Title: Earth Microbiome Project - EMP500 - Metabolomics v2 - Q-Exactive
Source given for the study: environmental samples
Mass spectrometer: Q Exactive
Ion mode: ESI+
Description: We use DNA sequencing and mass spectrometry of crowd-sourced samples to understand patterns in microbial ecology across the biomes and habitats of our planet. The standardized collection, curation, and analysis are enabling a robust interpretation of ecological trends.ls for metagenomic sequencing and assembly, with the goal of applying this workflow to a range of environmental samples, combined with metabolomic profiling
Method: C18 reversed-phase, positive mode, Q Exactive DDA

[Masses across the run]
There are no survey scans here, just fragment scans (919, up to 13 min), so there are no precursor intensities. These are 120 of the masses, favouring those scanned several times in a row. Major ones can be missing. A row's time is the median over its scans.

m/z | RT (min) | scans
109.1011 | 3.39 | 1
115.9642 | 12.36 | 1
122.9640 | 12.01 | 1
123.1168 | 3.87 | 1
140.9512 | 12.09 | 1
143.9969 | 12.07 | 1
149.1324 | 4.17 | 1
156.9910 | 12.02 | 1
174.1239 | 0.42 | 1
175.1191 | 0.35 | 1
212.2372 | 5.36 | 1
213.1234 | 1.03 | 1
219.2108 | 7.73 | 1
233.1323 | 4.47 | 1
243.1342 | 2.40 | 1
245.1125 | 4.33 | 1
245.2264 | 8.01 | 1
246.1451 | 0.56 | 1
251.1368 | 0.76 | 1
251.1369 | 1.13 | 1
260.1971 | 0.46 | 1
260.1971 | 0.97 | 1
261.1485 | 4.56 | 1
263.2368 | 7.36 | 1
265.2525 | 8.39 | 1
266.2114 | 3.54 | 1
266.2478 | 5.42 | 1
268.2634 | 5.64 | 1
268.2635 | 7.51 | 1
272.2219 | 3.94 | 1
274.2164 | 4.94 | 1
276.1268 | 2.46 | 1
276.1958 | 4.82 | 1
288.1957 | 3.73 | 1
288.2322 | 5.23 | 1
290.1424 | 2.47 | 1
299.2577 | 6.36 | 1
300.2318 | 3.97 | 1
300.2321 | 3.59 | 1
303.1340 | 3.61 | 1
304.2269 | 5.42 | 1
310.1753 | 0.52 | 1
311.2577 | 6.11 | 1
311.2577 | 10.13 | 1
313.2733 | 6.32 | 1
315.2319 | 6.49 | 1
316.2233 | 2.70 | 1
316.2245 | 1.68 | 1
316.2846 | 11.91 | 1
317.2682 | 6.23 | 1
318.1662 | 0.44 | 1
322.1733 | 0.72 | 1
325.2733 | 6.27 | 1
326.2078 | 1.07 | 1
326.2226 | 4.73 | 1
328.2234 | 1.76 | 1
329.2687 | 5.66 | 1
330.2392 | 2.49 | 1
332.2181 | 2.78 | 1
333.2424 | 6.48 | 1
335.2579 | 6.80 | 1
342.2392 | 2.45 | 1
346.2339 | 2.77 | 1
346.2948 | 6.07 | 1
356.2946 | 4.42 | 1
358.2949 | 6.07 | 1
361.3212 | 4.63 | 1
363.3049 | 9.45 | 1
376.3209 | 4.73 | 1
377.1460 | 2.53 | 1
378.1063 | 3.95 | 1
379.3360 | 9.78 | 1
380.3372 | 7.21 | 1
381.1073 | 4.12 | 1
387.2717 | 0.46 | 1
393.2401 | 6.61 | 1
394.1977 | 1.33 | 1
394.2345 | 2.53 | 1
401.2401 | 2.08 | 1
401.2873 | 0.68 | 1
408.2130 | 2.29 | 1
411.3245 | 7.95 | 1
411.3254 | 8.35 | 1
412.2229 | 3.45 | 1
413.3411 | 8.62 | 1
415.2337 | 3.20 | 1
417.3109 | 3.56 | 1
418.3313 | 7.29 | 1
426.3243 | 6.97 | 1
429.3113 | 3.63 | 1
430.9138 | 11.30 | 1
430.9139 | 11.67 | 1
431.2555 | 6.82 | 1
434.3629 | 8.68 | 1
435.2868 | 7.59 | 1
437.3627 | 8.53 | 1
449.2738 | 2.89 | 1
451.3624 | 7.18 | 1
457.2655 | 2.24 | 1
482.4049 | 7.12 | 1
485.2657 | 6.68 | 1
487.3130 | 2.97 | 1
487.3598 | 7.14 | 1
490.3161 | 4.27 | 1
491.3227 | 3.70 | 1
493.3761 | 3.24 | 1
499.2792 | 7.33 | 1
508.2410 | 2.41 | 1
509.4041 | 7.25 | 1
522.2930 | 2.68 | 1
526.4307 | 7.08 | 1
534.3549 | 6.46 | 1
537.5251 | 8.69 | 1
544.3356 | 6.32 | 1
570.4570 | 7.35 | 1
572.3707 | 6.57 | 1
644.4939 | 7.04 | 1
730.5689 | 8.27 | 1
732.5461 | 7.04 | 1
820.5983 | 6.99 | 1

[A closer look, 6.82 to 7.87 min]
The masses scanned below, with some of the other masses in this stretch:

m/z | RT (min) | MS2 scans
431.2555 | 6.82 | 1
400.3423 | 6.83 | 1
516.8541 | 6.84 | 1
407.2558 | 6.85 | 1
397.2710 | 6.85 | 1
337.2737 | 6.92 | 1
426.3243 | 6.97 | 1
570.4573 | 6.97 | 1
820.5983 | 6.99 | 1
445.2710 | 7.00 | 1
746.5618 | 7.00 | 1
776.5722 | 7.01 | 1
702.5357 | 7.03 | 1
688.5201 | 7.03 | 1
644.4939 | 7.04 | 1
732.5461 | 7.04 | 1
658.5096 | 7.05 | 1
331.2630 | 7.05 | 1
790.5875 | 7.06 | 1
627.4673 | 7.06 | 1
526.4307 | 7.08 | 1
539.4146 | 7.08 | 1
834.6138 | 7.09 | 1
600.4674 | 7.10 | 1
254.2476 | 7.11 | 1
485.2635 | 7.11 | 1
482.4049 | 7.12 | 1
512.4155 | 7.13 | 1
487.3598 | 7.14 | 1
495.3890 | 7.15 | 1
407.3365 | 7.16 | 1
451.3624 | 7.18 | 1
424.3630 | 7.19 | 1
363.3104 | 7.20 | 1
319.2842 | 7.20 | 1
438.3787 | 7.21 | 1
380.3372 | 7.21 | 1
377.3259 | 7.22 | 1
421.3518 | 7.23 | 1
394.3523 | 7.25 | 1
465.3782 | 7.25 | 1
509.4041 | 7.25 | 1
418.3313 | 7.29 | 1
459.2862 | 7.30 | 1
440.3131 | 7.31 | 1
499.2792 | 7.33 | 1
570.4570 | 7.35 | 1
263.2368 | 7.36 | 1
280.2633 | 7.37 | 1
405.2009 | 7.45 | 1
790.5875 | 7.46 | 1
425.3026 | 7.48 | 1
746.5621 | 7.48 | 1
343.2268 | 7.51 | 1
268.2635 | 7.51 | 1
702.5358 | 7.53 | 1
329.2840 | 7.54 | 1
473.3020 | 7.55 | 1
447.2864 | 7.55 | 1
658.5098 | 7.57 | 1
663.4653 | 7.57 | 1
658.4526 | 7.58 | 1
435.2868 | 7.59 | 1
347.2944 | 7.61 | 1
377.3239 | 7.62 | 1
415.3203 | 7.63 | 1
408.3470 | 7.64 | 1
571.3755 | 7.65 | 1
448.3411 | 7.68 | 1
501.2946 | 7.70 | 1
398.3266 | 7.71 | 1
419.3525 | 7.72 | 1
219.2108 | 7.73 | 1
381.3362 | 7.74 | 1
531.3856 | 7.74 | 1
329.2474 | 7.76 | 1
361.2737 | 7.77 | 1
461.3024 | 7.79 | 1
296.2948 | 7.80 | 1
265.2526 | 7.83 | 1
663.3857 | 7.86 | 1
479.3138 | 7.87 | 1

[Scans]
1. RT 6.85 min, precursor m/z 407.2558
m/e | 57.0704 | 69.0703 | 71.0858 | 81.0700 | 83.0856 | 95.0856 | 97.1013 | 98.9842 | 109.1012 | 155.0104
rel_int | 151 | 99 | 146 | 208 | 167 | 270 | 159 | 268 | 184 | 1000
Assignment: The ion is C20H40O6P+. Estimated probability 0.96.
Peak formulas, by exact mass:
- 155.0104: C3H8O5P+
- 109.1012: C8H13+
- 98.9842: H4O4P+
- 97.1013: C7H13+
- 95.0856: C7H11+
- 83.0856: C6H11+
- 81.0700: C6H9+
- 71.0858: C5H11+
- 69.0703: C5H9+
- 57.0704: C4H9+

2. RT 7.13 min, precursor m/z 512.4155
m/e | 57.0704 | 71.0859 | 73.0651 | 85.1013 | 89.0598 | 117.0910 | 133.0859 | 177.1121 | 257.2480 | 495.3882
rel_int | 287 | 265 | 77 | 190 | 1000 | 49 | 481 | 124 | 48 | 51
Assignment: Tentatively Dodecylheptaglycol, CCCCCCCCCCCCOCCOCCOCCOCCOCCOCCOCCO or a related isomer (C26H54O8, [M+NH4]+). Estimated probability 0.54.
Peak formulas, by exact mass:
- 495.3882: C26H55O8+ loss of NH3
- 257.2480: C16H33O2+
- 177.1121: C8H17O4+
- 133.0859: C6H13O3+
- 117.0910: C6H13O2+
- 89.0598: C4H9O2+
- 85.1013: C6H13+
- 73.0651: C4H9O+
- 71.0859: C5H11+
- 57.0704: C4H9+

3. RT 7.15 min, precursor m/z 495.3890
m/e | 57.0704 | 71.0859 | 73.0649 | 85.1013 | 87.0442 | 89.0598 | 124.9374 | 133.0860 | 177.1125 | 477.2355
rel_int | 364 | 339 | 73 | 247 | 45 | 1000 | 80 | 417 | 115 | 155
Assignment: Comes out with scan 2, and together they fit one molecule, C26H54O8, as [M+NH4]+ there and [M+H]+ here. The ion is then C26H55O8+.
Peak formulas, by exact mass:
- 177.1125: C8H17O4+
- 133.0860: C6H13O3+
- 89.0598: C4H9O2+
- 87.0442: C4H7O2+
- 85.1013: C6H13+
- 73.0649: C4H9O+
- 71.0859: C5H11+
- 57.0704: C4H9+

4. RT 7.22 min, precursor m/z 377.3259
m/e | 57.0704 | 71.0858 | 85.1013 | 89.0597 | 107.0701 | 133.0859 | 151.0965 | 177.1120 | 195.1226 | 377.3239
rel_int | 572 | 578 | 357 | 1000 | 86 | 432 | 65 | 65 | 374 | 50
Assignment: Tentatively 2-[2-[2-(2-tridecoxyethoxy)ethoxy]ethoxy]ethanol, CCCCCCCCCCCCCOCCOCCOCCOCCO or a related isomer (C21H44O5, [M+H]+). Estimated probability 0.58.
Peak formulas, by exact mass:
- 377.3239: precursor
- 195.1226: C8H19O5+ loss of C13H26
- 151.0965: C6H15O4+
- 107.0701: C4H11O3+
- 85.1013: C6H13+
- 71.0858: C5H11+
- 57.0704: C4H9+

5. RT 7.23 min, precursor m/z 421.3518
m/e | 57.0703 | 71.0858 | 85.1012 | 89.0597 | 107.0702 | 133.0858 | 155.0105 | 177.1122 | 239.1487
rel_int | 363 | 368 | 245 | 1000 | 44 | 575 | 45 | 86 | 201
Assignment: C23H49O6+; most likely C23H48O6 as [M+H]+. No structure assigned. Estimated probability 0.98. Class: Organooxygen compounds.
Chance of each structure for C23H48O6 [M+H]+:
- 2-[2-[2-[2-(2-tridecoxyethoxy)ethoxy]ethoxy]ethoxy]ethanol, CCCCCCCCCCCCCOCCOCCOCCOCCOCCO, p=0.48
- something else, p=0.52
Peak formulas, by exact mass:
- 239.1487: C10H23O6+ loss of C13H26
- 107.0702: C4H11O3+
- 85.1012: C6H13+
- 71.0858: C5H11+
- 57.0703: C4H9+

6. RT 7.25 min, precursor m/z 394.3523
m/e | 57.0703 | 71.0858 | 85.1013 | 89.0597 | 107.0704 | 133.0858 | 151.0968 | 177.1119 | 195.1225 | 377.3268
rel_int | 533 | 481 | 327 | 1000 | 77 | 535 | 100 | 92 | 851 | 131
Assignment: Comes out with scan 4, and the two masses fit one molecule, C21H44O5, as [M+H]+ there and [M+NH4]+ here. The ion is then C21H48NO5+.
Peak formulas, by exact mass:
- 377.3268: C21H45O5+ loss of NH3
- 195.1225: C8H19O5+ loss of C13H29N
- 151.0968: C6H15O4+
- 107.0704: C4H11O3+
- 85.1013: C6H13+
- 71.0858: C5H11+
- 57.0703: C4H9+

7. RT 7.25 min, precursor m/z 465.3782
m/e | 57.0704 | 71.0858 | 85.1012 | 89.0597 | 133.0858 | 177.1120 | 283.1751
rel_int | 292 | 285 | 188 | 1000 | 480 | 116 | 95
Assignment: C25H53O7+; most likely C25H52O7 as [M+H]+. No structure assigned. Estimated probability 0.97. Class: Organooxygen compounds.
Peak formulas, by exact mass:
- 283.1751: C12H27O7+ loss of C13H26
- 85.1012: C6H13+
- 71.0858: C5H11+
- 57.0704: C4H9+

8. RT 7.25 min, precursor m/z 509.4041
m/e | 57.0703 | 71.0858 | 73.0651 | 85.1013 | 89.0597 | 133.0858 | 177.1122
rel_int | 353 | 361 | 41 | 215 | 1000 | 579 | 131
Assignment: C27H57O8+; most likely C27H56O8 as [M+H]+. No structure assigned. Estimated probability 0.99.
Peak formulas, by exact mass:
- 85.1013: C6H13+
- 73.0651: C4H9O+
- 71.0858: C5H11+
- 57.0703: C4H9+

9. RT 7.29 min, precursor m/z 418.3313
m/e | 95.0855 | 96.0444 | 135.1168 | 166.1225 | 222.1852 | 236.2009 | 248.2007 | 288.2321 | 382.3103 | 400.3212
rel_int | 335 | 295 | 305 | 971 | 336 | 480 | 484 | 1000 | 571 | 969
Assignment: The ion is C26H44NO3+. Estimated probability 1.00.
Peak formulas, by exact mass:
- 400.3212: C26H42NO2+ loss of H2O
- 382.3103: C26H40NO+ loss of 2 H2O
- 288.2321: C19H30NO+ loss of C7H14O2
- 248.2007: C16H26NO+ loss of C10H18O2
- 236.2009: C15H26NO+ loss of C11H18O2
- 222.1852: C14H24NO+ loss of C12H20O2
- 166.1225: C10H16NO+
- 135.1168: C10H15+
- 96.0444: C5H6NO+
- 95.0855: C7H11+

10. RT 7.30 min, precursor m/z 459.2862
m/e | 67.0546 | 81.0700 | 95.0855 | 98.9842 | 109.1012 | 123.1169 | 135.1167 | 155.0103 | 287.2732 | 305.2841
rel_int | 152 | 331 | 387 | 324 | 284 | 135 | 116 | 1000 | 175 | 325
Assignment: Ion formula probably C29H40NaO3+. Another ion of the same compound would help confirm this. Estimated probability 0.63.
Peak formulas, by exact mass:
- 305.2841: C21H37O+ loss of C8H3NaO2
- 287.2732: C21H35+ loss of C8H5NaO3
- 135.1167: C10H15+
- 123.1169: C9H15+
- 109.1012: C8H13+
- 95.0855: C7H11+
- 81.0700: C6H9+
- 67.0546: C5H7+

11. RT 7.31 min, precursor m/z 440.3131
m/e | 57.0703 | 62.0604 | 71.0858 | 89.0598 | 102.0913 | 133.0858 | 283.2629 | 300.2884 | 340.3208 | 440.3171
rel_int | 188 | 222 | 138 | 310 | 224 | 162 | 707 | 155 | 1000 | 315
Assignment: C26H43NNaO3+; most likely C26H43NO3 as [M+Na]+. No structure assigned. Another ion of the same compound would help confirm this. Estimated probability 0.82.
Peak formulas, by exact mass:
- 440.3171: precursor
- 300.2884: C18H38NO2+ loss of C8H5NaO
- 283.2629: C18H35O2+ loss of C8H8NNaO
- 102.0913: C5H12NO+
- 71.0858: C5H11+
- 62.0604: C2H8NO+
- 57.0703: C4H9+

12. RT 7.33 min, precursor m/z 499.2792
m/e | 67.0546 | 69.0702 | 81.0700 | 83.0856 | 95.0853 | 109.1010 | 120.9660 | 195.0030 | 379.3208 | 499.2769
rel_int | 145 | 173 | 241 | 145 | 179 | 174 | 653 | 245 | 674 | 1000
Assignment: Ion formula probably C24H45NaO7P+. Estimated probability 0.51.
Peak formulas, by exact mass:
- 499.2769: precursor
- 195.0030: C3H9NaO6P+
- 109.1010: C8H13+
- 95.0853: C7H11+
- 83.0856: C6H11+
- 81.0700: C6H9+
- 69.0702: C5H9+
- 67.0546: C5H7+

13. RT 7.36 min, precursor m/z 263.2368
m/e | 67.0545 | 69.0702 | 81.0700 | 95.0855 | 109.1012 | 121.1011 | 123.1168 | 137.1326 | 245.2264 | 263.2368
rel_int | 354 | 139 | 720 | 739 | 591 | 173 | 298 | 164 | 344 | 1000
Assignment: The ion is C18H31O+. Estimated probability 1.00.
Peak formulas, by exact mass:
- 263.2368: precursor
- 245.2264: C18H29+ loss of H2O
- 137.1326: C10H17+ loss of C8H14O
- 123.1168: C9H15+ loss of C9H16O
- 121.1011: C9H13+ loss of C9H18O
- 109.1012: C8H13+ loss of C10H18O
- 95.0855: C7H11+ loss of C11H20O
- 81.0700: C6H9+ loss of C12H22O
- 69.0702: C5H9+ loss of C13H22O
- 67.0545: C5H7+ loss of C13H24O

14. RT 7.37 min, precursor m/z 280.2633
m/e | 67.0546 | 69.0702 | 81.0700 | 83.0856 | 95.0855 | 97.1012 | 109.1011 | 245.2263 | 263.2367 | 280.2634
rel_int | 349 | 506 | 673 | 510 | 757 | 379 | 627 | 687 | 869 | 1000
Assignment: Tentatively the lipid FA 18:2 amide (C18H33NO, [M+H]+). Estimated probability 0.66.
Peak formulas, by exact mass:
- 280.2634: precursor
- 263.2367: C18H31O+ loss of NH3
- 245.2263: C18H29+ loss of H2O + NH3
- 109.1011: C8H13+ loss of C10H21NO
- 97.1012: C7H13+ loss of C11H21NO
- 95.0855: C7H11+ loss of C11H23NO
- 83.0856: C6H11+ loss of C12H23NO
- 81.0700: C6H9+ loss of C12H25NO
- 69.0702: C5H9+
- 67.0546: C5H7+

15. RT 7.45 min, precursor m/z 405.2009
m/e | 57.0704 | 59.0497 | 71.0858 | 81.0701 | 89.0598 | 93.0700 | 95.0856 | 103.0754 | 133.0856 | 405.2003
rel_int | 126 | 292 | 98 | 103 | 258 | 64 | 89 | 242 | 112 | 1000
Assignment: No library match. Ranked ion formulas (unconfirmed): C17H35NaO7P+, score 0.14. By mass alone: 103.0754 C5H11O2+, 95.0856 C7H11+, 93.0700 C7H9+, 89.0598 C4H9O2+, 81.0701 C6H9+, 71.0858 C5H11+, 59.0497 C3H7O+, 57.0704 C4H9+.

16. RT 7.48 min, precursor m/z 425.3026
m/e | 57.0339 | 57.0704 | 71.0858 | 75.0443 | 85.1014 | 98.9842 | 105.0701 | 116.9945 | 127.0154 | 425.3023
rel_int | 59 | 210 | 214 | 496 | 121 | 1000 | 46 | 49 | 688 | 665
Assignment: C21H46O6P+; most likely C21H45O6P as [M+H]+. No structure assigned. Estimated probability 0.99.
Chance of each structure for C21H45O6P [M+H]+:
- CCCCCCCCCCCCCCCCOCC(O)COP(=O)(O)OCC (in silico), p=0.16
- something else, p=0.84
Peak formulas, by exact mass:
- 425.3023: precursor
- 127.0154: C2H8O4P+
- 105.0701: C8H9+
- 98.9842: H4O4P+
- 85.1014: C6H13+
- 75.0443: C3H7O2+
- 71.0858: C5H11+
- 57.0704: C4H9+
- 57.0339: C3H5O+

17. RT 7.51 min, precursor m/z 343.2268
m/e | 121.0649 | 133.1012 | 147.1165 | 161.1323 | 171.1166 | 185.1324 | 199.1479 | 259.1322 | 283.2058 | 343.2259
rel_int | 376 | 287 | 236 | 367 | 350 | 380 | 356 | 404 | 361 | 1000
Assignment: The ion is C22H31O3+. Estimated probability 1.00.
Peak formulas, by exact mass:
- 343.2259: precursor
- 283.2058: C20H27O+ loss of C2H4O2
- 259.1322: C16H19O3+ loss of C6H12
- 199.1479: C15H19+ loss of C7H12O3
- 185.1324: C14H17+ loss of C8H14O3
- 171.1166: C13H15+ loss of C9H16O3
- 161.1323: C12H17+ loss of C10H14O3
- 147.1165: C11H15+ loss of C11H16O3
- 133.1012: C10H13+
- 121.0649: C8H9O+

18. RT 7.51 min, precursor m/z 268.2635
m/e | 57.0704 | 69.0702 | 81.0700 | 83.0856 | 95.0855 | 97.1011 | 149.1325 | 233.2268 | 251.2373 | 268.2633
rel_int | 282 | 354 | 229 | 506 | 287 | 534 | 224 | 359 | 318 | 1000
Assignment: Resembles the [M+H]+ spectrum of FA 18:1 amide (m/z 282.2791); the precursor differs by -CH2. Ion C17H34NO+, neutral C17H33NO. Probably one CH2 fewer (demethylated form or lower homolog); the site is not known.
Peak formulas, by exact mass:
- 268.2633: precursor
- 251.2373: C17H31O+ loss of NH3
- 233.2268: C17H29+ loss of H2O + NH3
- 97.1011: C7H13+ loss of C10H21NO
- 95.0855: C7H11+ loss of C10H23NO
- 83.0856: C6H11+ loss of C11H23NO
- 81.0700: C6H9+ loss of C11H25NO
- 69.0702: C5H9+ loss of C12H25NO
- 57.0704: C4H9+

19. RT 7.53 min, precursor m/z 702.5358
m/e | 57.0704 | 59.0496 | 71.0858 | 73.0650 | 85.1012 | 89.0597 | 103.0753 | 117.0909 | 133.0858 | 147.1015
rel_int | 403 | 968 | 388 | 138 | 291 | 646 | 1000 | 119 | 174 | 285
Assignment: C35H76NO12+; most likely C35H72O12 as [M+NH4]+. No structure assigned. Estimated probability 0.98.
Chance of each structure for C35H72O12 [M+NH4]+:
- CCCCCCCCCCCCOCCOCCOCCOCCOCCOCCOCCOCCOCCOCCOCCOC, p=0.50
- something else, p=0.50
Peak formulas, by exact mass:
- 147.1015: C7H15O3+
- 133.0858: C6H13O3+
- 117.0909: C6H13O2+
- 103.0753: C5H11O2+
- 89.0597: C4H9O2+
- 85.1012: C6H13+
- 73.0650: C4H9O+
- 71.0858: C5H11+
- 59.0496: C3H7O+
- 57.0704: C4H9+

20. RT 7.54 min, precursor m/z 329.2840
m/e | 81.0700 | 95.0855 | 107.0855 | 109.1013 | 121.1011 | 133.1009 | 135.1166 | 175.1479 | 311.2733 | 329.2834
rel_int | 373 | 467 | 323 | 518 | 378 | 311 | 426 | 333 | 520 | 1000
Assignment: The ion is C23H37O+. Estimated probability 0.98.
Peak formulas, by exact mass:
- 329.2834: precursor
- 311.2733: C23H35+ loss of H2O
- 175.1479: C13H19+ loss of C10H18O
- 135.1166: C10H15+ loss of C13H22O
- 133.1009: C10H13+ loss of C13H24O
- 121.1011: C9H13+
- 109.1013: C8H13+
- 107.0855: C8H11+
- 95.0855: C7H11+
- 81.0700: C6H9+

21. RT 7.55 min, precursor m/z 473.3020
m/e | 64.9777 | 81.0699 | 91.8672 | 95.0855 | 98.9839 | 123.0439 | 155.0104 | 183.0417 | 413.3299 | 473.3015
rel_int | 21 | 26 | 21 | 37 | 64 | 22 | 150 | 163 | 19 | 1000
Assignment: The ion is C30H42NaO3+. Another ion of the same compound would help confirm this. Estimated probability 0.92.
Peak formulas, by exact mass:
- 473.3015: precursor
- 183.0417: C10H8NaO2+
- 123.0439: C7H7O2+
- 95.0855: C7H11+
- 81.0699: C6H9+

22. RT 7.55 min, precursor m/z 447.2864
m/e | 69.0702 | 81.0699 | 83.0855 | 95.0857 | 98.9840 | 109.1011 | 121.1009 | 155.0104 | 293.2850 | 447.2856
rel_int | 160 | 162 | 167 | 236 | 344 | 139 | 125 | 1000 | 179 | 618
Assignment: Level 4: C23H43O6P | [M+H]+.
Peak formulas, by exact mass:
- 447.2856: precursor
- 293.2850: C20H37O+ loss of C3H7O5P
- 155.0104: C3H8O5P+
- 121.1009: C9H13+
- 109.1011: C8H13+
- 98.9840: H4O4P+
- 95.0857: C7H11+
- 83.0855: C6H11+
- 81.0699: C6H9+
- 69.0702: C5H9+

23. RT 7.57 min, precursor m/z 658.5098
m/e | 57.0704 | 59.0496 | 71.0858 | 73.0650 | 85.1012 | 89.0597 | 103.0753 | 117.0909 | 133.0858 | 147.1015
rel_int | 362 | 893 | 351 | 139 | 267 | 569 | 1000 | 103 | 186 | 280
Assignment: C33H72NO11+; most likely C33H68O11 as [M+NH4]+. No structure assigned. Estimated probability 1.00.
Chance of each structure for C33H68O11 [M+NH4]+:
- CCCCCCCCCCCCOCCOCCOCCOCCOCCOCCOCCOCCOCCOCCOC, p=0.50
- CCCCCCCCCCCCOCCOCCCOCCOCCOCCOCCOCCOCCOCCOCCO, p=0.07
- CCCCCCCCCCCCOCCOCCOCCOCCOCCOCCOCCOCCOCCOCCCO, p=0.03
- something else, p=0.40
Peak formulas, by exact mass:
- 147.1015: C7H15O3+
- 133.0858: C6H13O3+
- 117.0909: C6H13O2+
- 103.0753: C5H11O2+
- 89.0597: C4H9O2+
- 85.1012: C6H13+
- 73.0650: C4H9O+
- 71.0858: C5H11+
- 59.0496: C3H7O+
- 57.0704: C4H9+

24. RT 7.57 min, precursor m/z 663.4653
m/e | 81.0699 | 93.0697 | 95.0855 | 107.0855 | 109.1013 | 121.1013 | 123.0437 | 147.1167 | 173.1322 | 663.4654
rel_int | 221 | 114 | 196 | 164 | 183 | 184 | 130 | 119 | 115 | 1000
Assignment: Comes out with scan 23, and the two masses fit one molecule, C33H68O11, as [M+NH4]+ there and [M+Na]+ here. So this ion is probably C33H68NaO11+.
Peak formulas, by exact mass:
- 663.4654: precursor
- 173.1322: C13H17+
- 147.1167: C11H15+
- 123.0437: C7H7O2+
- 121.1013: C9H13+
- 109.1013: C8H13+
- 107.0855: C8H11+
- 95.0855: C7H11+
- 93.0697: C7H9+
- 81.0699: C6H9+

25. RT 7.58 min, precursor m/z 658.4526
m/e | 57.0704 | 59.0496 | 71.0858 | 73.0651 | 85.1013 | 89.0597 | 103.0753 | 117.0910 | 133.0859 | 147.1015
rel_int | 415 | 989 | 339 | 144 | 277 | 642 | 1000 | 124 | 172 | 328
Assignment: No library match. Ranked ion formulas (unconfirmed): C35H64NO10+, score 0.72. Top candidate: [M+NH4]+ of C35H60O10. Under C35H64NO10+: peaks explained: 147.1015 C7H15O3+, 117.0910 C6H13O2+, 103.0753 C5H11O2+, 85.1013 C6H13+, 73.0651 C4H9O+, 71.0858 C5H11+, 59.0496 C3H7O+, 57.0704 C4H9+.

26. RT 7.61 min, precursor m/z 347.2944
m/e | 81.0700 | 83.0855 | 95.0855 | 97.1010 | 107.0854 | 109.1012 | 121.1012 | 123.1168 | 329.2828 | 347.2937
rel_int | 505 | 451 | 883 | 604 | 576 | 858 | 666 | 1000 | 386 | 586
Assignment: The ion is C23H39O2+. Estimated probability 0.99.
Peak formulas, by exact mass:
- 347.2937: precursor
- 329.2828: C23H37O+ loss of H2O
- 123.1168: C9H15+
- 121.1012: C9H13+
- 109.1012: C8H13+
- 107.0854: C8H11+
- 97.1010: C7H13+
- 95.0855: C7H11+
- 83.0855: C6H11+
- 81.0700: C6H9+

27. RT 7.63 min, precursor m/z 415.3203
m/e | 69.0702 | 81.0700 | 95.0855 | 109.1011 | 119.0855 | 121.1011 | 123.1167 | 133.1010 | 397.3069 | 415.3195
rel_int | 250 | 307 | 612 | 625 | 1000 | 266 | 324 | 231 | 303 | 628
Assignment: Level 3: related to the [M+H-H2O]+ ion of 24-oxocholesterol (LMST01010133), CC(C)C(=O)CCC(C)C1CCC2C3CC=C4CC(O)CCC4(C)C3CCC12C, with +O2 (+31.9898 Da). That gives C27H43O3+. The formula is firmer than the structure.
Peak formulas, by exact mass:
- 415.3195: precursor
- 133.1010: C10H13+
- 123.1167: C9H15+
- 121.1011: C9H13+
- 119.0855: C9H11+
- 109.1011: C8H13+
- 95.0855: C7H11+
- 81.0700: C6H9+
- 69.0702: C5H9+

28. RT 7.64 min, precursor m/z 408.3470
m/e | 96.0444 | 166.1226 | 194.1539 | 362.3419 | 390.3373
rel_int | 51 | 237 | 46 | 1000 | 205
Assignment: C25H46NO3+; most likely C25H45NO3 as [M+H]+. No structure assigned. Estimated probability 0.99.
Peak formulas, by exact mass:
- 390.3373: C25H44NO2+ loss of H2O
- 362.3419: C24H44NO+ loss of CH2O2
- 194.1539: C12H20NO+
- 166.1226: C10H16NO+
- 96.0444: C5H6NO+

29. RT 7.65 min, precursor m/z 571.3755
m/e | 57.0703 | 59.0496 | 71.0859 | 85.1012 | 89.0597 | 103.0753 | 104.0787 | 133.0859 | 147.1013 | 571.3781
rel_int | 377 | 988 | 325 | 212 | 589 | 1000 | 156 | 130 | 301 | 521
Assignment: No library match. Ranked ion formulas (unconfirmed): C31H56O7P+, score 0.47. By mass alone: 133.0859 C6H13O3+, 103.0753 C5H11O2+, 89.0597 C4H9O2+, 85.1012 C6H13+, 71.0859 C5H11+, 59.0496 C3H7O+, 57.0703 C4H9+.

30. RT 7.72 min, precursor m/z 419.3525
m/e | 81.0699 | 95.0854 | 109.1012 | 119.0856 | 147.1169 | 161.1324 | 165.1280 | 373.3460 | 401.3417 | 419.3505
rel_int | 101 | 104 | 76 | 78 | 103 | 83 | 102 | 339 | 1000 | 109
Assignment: The ion is C27H47O3+. Estimated probability 1.00.
Peak formulas, by exact mass:
- 419.3505: precursor
- 401.3417: C27H45O2+ loss of H2O
- 373.3460: C26H45O+ loss of CH2O2
- 165.1280: C11H17O+
- 161.1324: C12H17+
- 147.1169: C11H15+
- 119.0856: C9H11+
- 109.1012: C8H13+
- 95.0854: C7H11+
- 81.0699: C6H9+

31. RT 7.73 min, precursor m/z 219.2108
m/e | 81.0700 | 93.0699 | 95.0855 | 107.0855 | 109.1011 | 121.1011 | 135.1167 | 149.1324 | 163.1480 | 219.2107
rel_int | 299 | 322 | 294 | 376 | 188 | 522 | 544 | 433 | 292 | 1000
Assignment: The ion is C16H27+. Estimated probability 1.00.
Peak formulas, by exact mass:
- 219.2107: precursor
- 163.1480: C12H19+ loss of C4H8
- 149.1324: C11H17+ loss of C5H10
- 135.1167: C10H15+ loss of C6H12
- 121.1011: C9H13+ loss of C7H14
- 109.1011: C8H13+ loss of C8H14
- 107.0855: C8H11+ loss of C8H16
- 95.0855: C7H11+ loss of C9H16
- 93.0699: C7H9+ loss of C9H18
- 81.0700: C6H9+ loss of C10H18

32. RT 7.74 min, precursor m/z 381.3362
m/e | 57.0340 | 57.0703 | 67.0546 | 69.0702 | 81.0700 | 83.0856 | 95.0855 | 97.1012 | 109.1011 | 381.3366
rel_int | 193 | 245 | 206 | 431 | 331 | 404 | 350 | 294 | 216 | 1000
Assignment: The ion is C24H45O3+. Estimated probability 0.99. Class: Fatty Acyls.
Peak formulas, by exact mass:
- 381.3366: precursor
- 109.1011: C8H13+
- 97.1012: C7H13+
- 95.0855: C7H11+
- 83.0856: C6H11+
- 81.0700: C6H9+
- 69.0702: C5H9+
- 67.0546: C5H7+
- 57.0703: C4H9+
- 57.0340: C3H5O+

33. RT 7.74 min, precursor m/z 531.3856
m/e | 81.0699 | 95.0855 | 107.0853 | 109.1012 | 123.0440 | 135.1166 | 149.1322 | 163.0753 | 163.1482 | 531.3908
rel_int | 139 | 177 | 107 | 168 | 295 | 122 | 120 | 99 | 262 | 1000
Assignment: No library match. Ranked ion formulas (unconfirmed): C33H55O3S+, score 0.19; C36H51O3+, score 0.17. By mass alone: 163.1482 C12H19+, 149.1322 C11H17+, 135.1166 C10H15+, 123.0440 C7H7O2+, 109.1012 C8H13+, 107.0853 C8H11+, 95.0855 C7H11+, 81.0699 C6H9+.

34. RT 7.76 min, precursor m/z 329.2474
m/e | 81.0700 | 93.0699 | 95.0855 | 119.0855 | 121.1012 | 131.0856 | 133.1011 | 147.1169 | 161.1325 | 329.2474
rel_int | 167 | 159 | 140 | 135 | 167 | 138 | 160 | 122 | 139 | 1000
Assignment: The ion is C22H33O2+. Estimated probability 1.00. Class: Fatty Acyls.
Peak formulas, by exact mass:
- 329.2474: precursor
- 161.1325: C12H17+ loss of C10H16O2
- 147.1169: C11H15+ loss of C11H18O2
- 133.1011: C10H13+ loss of C12H20O2
- 131.0856: C10H11+ loss of C12H22O2
- 121.1012: C9H13+
- 119.0855: C9H11+
- 95.0855: C7H11+
- 93.0699: C7H9+
- 81.0700: C6H9+

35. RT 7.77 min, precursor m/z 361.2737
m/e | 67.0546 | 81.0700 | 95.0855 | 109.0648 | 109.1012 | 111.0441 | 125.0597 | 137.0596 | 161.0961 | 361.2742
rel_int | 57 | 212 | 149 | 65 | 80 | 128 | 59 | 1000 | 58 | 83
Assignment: The ion is C23H37O3+. Estimated probability 0.99.
Peak formulas, by exact mass:
- 361.2742: precursor
- 161.0961: C11H13O+
- 137.0596: C8H9O2+
- 125.0597: C7H9O2+
- 111.0441: C6H7O2+
- 109.1012: C8H13+
- 109.0648: C7H9O+
- 95.0855: C7H11+
- 81.0700: C6H9+
- 67.0546: C5H7+

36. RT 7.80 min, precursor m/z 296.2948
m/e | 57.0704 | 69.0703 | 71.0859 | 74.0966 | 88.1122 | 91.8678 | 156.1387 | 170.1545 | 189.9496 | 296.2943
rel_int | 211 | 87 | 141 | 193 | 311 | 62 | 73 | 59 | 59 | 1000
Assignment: The ion is C19H38NO+. Estimated probability 1.00.
Peak formulas, by exact mass:
- 296.2943: precursor
- 170.1545: C10H20NO+ loss of C9H18
- 156.1387: C9H18NO+ loss of C10H20
- 88.1122: C5H14N+
- 74.0966: C4H12N+
- 71.0859: C5H11+
- 69.0703: C5H9+
- 57.0704: C4H9+

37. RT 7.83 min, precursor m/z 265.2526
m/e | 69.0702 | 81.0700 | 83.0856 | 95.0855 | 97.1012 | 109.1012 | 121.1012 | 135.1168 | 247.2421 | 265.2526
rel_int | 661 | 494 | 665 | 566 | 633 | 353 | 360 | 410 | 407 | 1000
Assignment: The ion is C18H33O+. Estimated probability 1.00.
Peak formulas, by exact mass:
- 265.2526: precursor
- 247.2421: C18H31+ loss of H2O
- 135.1168: C10H15+ loss of C8H18O
- 121.1012: C9H13+ loss of C9H20O
- 109.1012: C8H13+ loss of C10H20O
- 97.1012: C7H13+ loss of C11H20O
- 95.0855: C7H11+ loss of C11H22O
- 83.0856: C6H11+ loss of C12H22O
- 81.0700: C6H9+ loss of C12H24O
- 69.0702: C5H9+ loss of C13H24O

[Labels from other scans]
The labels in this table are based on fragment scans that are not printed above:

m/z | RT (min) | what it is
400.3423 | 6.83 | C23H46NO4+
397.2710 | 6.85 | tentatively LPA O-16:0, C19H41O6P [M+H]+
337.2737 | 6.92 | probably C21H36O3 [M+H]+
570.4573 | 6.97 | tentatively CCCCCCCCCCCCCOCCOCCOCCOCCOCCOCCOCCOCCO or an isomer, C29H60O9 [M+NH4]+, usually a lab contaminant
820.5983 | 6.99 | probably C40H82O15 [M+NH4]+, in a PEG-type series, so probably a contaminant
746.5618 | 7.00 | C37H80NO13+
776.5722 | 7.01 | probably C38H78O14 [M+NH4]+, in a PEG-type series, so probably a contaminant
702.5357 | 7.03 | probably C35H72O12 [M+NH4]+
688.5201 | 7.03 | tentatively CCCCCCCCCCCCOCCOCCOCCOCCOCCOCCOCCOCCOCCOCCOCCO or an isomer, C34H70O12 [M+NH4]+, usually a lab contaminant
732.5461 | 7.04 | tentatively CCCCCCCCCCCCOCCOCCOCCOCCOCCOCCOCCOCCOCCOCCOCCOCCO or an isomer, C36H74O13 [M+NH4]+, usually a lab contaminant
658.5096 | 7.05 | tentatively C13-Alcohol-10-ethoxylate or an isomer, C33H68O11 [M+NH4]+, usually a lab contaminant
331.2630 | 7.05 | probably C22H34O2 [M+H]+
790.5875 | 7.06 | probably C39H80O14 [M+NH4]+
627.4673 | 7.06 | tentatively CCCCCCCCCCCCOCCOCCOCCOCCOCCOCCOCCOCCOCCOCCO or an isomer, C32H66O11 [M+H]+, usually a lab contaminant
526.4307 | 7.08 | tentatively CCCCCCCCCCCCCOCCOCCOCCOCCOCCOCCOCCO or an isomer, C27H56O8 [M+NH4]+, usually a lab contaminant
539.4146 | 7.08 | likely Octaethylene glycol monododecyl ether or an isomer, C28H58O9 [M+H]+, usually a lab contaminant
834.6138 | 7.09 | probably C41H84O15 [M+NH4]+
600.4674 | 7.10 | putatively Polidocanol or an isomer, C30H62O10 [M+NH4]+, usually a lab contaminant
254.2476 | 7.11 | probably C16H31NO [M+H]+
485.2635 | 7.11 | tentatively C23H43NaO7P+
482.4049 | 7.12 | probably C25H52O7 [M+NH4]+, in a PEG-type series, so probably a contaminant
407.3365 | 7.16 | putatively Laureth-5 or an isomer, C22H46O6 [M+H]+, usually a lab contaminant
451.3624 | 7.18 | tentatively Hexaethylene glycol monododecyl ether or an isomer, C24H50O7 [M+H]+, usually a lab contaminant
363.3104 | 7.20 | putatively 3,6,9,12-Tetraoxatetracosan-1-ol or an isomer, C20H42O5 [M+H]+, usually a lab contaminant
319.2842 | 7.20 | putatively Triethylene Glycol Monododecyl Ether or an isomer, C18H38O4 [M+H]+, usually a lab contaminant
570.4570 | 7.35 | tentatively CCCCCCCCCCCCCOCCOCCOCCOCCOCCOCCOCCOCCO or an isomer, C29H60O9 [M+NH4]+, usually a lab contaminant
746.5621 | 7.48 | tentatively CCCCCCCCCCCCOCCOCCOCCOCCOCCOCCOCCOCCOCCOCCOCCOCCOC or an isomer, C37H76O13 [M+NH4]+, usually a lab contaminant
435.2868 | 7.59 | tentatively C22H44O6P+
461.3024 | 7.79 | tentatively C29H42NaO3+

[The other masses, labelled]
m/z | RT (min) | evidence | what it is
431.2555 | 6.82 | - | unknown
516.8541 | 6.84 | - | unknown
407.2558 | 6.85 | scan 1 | C20H40O6P+
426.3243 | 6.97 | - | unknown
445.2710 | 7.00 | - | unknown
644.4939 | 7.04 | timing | probably [M+NH4]+ of the molecule that gives 627.4673 (tentatively CCCCCCCCCCCCOCCOCCOCCOCCOCCOCCOCCOCCOCCOCCO or an isomer), usually a lab contaminant
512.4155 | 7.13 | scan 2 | tentatively Dodecylheptaglycol or an isomer, C26H54O8 [M+NH4]+, usually a lab contaminant
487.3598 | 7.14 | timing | probably [M+Na]+ of the molecule that gives 482.4049 (C25H52O7), in a PEG-type series, so probably a contaminant
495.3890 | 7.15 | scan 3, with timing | probably [M+H]+ of the molecule that gives 512.4155 (tentatively Dodecylheptaglycol or an isomer), usually a lab contaminant
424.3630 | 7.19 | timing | probably [M+NH4]+ of the molecule that gives 407.3365 (putatively Laureth-5 or an isomer), usually a lab contaminant
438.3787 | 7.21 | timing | probably [M+NH4]+ of the molecule that gives 421.3518 (C23H48O6), in a PEG-type series, so probably a contaminant
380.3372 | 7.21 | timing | probably [M+NH4]+ of the molecule that gives 363.3104 (putatively 3,6,9,12-Tetraoxatetracosan-1-ol or an isomer), usually a lab contaminant
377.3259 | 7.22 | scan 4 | tentatively 2-[2-[2-(2-tridecoxyethoxy)ethoxy]ethoxy]ethanol or an isomer, C21H44O5 [M+H]+, usually a lab contaminant
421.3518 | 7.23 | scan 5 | probably C23H48O6 [M+H]+, in a PEG-type series, so probably a contaminant
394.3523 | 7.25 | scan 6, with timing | probably [M+NH4]+ of the molecule that gives 377.3259 (C21H44O5), usually a lab contaminant
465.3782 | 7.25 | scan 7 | probably C25H52O7 [M+H]+, in a PEG-type series, so probably a contaminant
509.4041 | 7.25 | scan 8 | probably C27H56O8 [M+H]+, in a PEG-type series, so probably a contaminant
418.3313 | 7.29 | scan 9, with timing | probably [M+H]+ of the molecule that gives 440.3131 (C26H43NO3)
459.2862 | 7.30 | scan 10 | tentatively C29H40NaO3+
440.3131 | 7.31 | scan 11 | probably C26H43NO3 [M+Na]+
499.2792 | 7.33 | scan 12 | tentatively C24H45NaO7P+
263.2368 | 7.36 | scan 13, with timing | probably [M+H-NH3]+ of the molecule that gives 280.2633 (tentatively FA 18:2 amide)
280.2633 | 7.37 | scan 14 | tentatively FA 18:2 amide, C18H33NO [M+H]+
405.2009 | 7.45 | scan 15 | unknown
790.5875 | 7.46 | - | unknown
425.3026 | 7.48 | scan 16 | probably C21H45O6P [M+H]+
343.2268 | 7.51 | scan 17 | C22H31O3+
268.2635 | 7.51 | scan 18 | probably C17H33NO [M+H]+
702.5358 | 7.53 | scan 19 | probably C35H72O12 [M+NH4]+
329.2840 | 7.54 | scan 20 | C23H37O+
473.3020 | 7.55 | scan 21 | probably C30H42NaO3+
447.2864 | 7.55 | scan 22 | probably C23H43O6P [M+H]+
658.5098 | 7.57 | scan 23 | probably C33H68O11 [M+NH4]+
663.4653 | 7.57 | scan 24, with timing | probably [M+Na]+ of the molecule that gives 658.5098 (C33H68O11)
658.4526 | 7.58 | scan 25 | unknown
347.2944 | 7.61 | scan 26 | C23H39O2+
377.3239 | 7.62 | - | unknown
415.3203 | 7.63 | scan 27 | C27H43O3+
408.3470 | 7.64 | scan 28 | probably C25H45NO3 [M+H]+
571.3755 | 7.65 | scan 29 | unknown
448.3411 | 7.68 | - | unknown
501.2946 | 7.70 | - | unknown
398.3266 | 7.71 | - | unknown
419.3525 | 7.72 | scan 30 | C27H47O3+
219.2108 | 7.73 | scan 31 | C16H27+
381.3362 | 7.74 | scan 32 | C24H45O3+
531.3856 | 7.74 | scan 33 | unknown
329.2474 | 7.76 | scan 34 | C22H33O2+
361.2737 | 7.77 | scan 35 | C23H37O3+
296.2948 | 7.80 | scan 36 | C19H38NO+
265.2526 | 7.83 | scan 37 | C18H33O+
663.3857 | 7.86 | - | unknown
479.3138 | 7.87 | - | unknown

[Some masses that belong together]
- At 7.06 min, 2 masses probably come from one molecule, tentatively CCCCCCCCCCCCOCCOCCOCCOCCOCCOCCOCCOCCOCCOCCO or an isomer (C32H66O11), usually a lab contaminant: 627.4673 [M+H]+ and 644.4939 [M+NH4]+.
- At 7.12 min, 2 masses probably come from one molecule, C25H52O7, in a PEG-type series, so probably a contaminant: 482.4049 [M+NH4]+ and 487.3598 [M+Na]+.
- At 7.13 min, 2 masses probably come from one molecule, tentatively Dodecylheptaglycol or an isomer (C26H54O8), usually a lab contaminant: 512.4155 [M+NH4]+ and 495.3890 [M+H]+.
- At 7.16 min, 2 masses probably come from one molecule, putatively Laureth-5 or an isomer (C22H46O6), usually a lab contaminant: 407.3365 [M+H]+ and 424.3630 [M+NH4]+.
- At 7.20 min, 2 masses probably come from one molecule, putatively 3,6,9,12-Tetraoxatetracosan-1-ol or an isomer (C20H42O5), usually a lab contaminant: 363.3104 [M+H]+ and 380.3372 [M+NH4]+.
- At 7.22 min, 2 masses probably come from one molecule, tentatively 2-[2-[2-(2-tridecoxyethoxy)ethoxy]ethoxy]ethanol or an isomer (C21H44O5), usually a lab contaminant: 377.3259 [M+H]+ and 394.3523 [M+NH4]+.
- At 7.23 min, 2 masses probably come from one molecule, C23H48O6, in a PEG-type series, so probably a contaminant: 421.3518 [M+H]+ and 438.3787 [M+NH4]+.
- At 7.31 min, 2 masses probably come from one molecule, C26H43NO3: 440.3131 [M+Na]+ and 418.3313 [M+H]+.
- At 7.37 min, 2 masses probably come from one molecule, tentatively FA 18:2 amide (C18H33NO): 280.2633 [M+H]+ and 263.2368 [M+H-NH3]+.
- At 7.57 min, 2 masses probably come from one molecule, C33H68O11: 658.5098 [M+NH4]+ and 663.4653 [M+Na]+.